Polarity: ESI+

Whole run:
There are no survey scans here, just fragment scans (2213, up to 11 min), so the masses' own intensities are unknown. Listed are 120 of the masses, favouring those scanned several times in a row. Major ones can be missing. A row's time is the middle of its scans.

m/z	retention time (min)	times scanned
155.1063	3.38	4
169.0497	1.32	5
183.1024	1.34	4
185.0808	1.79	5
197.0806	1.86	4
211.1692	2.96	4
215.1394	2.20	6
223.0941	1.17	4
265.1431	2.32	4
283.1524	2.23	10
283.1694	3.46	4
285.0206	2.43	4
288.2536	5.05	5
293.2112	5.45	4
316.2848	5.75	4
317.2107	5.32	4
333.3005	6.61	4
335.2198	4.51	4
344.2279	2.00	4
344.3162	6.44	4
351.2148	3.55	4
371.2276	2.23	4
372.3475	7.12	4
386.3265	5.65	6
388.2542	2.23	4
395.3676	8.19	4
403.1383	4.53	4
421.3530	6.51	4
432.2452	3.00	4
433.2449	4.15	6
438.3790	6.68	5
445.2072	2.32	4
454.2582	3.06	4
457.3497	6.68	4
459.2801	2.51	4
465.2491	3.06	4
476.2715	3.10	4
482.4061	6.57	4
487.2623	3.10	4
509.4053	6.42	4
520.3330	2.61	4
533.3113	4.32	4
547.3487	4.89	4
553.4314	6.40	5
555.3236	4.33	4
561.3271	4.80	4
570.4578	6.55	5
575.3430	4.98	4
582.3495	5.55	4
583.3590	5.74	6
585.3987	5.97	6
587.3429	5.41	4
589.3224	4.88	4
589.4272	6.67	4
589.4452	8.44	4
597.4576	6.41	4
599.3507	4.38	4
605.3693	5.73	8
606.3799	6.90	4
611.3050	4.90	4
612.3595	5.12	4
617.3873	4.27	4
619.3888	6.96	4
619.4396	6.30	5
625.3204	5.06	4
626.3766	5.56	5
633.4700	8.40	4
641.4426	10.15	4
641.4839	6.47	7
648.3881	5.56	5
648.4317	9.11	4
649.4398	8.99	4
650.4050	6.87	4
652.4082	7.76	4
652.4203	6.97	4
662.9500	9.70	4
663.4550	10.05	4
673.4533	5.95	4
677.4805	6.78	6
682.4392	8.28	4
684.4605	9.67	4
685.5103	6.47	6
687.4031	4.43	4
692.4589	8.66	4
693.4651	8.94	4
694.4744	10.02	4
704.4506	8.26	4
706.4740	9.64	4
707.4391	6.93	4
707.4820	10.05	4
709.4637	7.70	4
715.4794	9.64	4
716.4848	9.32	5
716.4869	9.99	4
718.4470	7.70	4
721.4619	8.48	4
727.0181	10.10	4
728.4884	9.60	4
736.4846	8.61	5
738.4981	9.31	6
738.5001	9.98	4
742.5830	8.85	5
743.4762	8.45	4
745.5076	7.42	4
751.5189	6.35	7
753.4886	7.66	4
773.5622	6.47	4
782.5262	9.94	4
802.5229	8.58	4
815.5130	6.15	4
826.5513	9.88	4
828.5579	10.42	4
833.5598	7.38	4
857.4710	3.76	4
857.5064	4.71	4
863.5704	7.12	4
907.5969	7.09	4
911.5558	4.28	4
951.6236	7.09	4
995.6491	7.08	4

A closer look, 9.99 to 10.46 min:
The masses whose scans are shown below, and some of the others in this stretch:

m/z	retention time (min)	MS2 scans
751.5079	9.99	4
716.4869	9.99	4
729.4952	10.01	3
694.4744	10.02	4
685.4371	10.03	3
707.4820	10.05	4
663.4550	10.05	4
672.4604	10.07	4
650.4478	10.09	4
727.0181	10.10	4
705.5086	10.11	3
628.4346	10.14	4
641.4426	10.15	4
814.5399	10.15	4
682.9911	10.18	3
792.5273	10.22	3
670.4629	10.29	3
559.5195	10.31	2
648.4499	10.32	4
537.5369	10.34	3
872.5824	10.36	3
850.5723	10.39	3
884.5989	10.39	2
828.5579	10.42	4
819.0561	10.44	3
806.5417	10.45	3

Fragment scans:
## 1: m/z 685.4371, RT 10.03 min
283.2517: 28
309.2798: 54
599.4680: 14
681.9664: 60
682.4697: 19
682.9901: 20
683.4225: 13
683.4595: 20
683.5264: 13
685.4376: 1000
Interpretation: Composition C42H63NaO4P+; not identified further. Another ion of the same compound would help confirm this.

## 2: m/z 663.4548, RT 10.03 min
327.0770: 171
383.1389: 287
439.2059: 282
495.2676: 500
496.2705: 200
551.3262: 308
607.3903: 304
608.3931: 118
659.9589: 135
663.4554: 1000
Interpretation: Precursor loses C4H8 to 607.3903. Composition C42H64O4P+; not identified further. A better scan would help confirm this.

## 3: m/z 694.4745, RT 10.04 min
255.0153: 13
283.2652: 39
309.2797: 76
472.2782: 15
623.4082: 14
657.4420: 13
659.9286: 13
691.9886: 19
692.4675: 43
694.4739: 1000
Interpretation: Unknown.

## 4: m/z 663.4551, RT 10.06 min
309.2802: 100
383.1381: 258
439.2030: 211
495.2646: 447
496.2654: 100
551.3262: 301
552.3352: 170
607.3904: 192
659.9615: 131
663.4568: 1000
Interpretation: Precursor loses C4H8 to 607.3904.

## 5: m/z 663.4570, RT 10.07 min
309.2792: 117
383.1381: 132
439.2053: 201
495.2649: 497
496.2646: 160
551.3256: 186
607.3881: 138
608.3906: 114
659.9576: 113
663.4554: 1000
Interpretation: Fragment formulas: 551.3256 C34H48O4P+, 495.2649 C30H40O4P+. Likely Tris(2,4-di-tert-butylphenyl)phosphate, CC(C)(C)c1ccc(OP(=O)(Oc2ccc(C(C)(C)C)cc2C(C)(C)C)Oc2ccc(C(C)(C)C)cc2C(C)(C)C)c(C(C)(C)C)c1 (C42H63O4P, [M+H]+).

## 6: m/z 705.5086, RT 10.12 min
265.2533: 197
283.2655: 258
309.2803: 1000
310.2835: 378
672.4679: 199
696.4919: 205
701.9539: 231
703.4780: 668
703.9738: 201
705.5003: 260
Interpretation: No confident match or formula.

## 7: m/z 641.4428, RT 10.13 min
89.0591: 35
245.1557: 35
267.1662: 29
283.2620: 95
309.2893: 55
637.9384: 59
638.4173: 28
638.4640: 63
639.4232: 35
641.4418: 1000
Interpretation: Fragments with one fitting formula: 89.0591 C4H9O2+.

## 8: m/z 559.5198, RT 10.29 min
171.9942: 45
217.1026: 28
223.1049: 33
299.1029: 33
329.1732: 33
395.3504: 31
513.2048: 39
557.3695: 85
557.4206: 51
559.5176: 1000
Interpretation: Ion formula probably C34H68N2NaO2+. Another ion of the same compound would help confirm this.

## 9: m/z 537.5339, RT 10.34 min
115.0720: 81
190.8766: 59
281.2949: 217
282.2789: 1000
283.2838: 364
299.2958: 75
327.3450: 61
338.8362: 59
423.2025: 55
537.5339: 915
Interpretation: Likely formula C34H68N2O2 ([M+H]+, ion C34H69N2O2+). A better scan would help confirm this.
Ranked candidates for C34H68N2O2 [M+H]+: N-[2-(hexadecanoylamino)ethyl]hexadecanamide, CCCCCCCCCCCCCCCC(=O)NCCNC(=O)CCCCCCCCCCCCCCC 0.25; 2-hexyl-N-[2-(2-hexyldecanoylamino)ethyl]decanamide, CCCCCCCCC(CCCCCC)C(=O)NCCNC(=O)C(CCCCCC)CCCCCCCC 0.05; none of these 0.70

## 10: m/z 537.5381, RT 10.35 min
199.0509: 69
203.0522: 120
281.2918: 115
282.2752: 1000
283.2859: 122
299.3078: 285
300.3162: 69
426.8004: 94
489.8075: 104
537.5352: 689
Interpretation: Ion formula probably C34H69N2O2+. A better scan would help confirm this. Some main peaks are unassigned, so the spectrum may be mixed.

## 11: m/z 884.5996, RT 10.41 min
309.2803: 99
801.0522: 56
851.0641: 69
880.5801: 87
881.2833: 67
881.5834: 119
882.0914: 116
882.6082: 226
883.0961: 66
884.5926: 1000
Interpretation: No annotation.

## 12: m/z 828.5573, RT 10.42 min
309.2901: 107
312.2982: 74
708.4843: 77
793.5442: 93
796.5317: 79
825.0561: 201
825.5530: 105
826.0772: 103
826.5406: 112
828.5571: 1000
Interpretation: Precursor loses CH4O to 796.5317.

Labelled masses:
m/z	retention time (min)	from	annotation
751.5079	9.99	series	likely a PEG-type polymer or detergent, one of a series with steps of C2H4O
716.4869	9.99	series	likely a PEG-type polymer or detergent, one of a series with steps of C2H4O
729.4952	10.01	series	likely a PEG-type polymer or detergent, one of a series with steps of C2H4O
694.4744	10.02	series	likely a PEG-type polymer or detergent, one of a series with steps of C2H4O
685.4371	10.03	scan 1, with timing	probably [M+Na]+ of the molecule that gives 663.4550 (likely Tris(2,4-di-tert-butylphenyl)phosphate), usually a lab contaminant
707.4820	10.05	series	likely a PEG-type polymer or detergent, one of a series with steps of C2H4O
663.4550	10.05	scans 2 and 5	likely Tris(2,4-di-tert-butylphenyl)phosphate, C42H63O4P [M+H]+, usually a lab contaminant
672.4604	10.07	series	likely a PEG-type polymer or detergent, one of a series with steps of C2H4O
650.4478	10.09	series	likely a PEG-type polymer or detergent, one of a series with steps of C2H4O
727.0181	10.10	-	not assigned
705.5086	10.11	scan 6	not assigned
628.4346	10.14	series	likely a PEG-type polymer or detergent, one of a series with steps of C2H4O
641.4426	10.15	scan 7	not assigned
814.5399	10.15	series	likely a PEG-type polymer or detergent, one of a series with steps of C2H4O
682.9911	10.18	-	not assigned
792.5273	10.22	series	likely a PEG-type polymer or detergent, one of a series with steps of C2H4O
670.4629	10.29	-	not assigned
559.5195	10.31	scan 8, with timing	probably [M+Na]+ of the molecule that gives 537.5369 (C34H68N2O2)
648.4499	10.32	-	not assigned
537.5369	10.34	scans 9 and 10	probably C34H68N2O2 [M+H]+
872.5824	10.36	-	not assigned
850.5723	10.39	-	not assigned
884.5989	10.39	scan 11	not assigned
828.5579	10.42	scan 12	not assigned
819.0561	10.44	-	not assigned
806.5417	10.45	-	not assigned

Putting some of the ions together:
- At 10.05 min, 2 masses probably come from one molecule, likely Tris(2,4-di-tert-butylphenyl)phosphate (C42H63O4P), usually a lab contaminant: 663.4550 [M+H]+ and 685.4371 [M+Na]+.
- At 10.34 min, 2 masses probably come from one molecule, C34H68N2O2: 537.5369 [M+H]+ and 559.5195 [M+Na]+.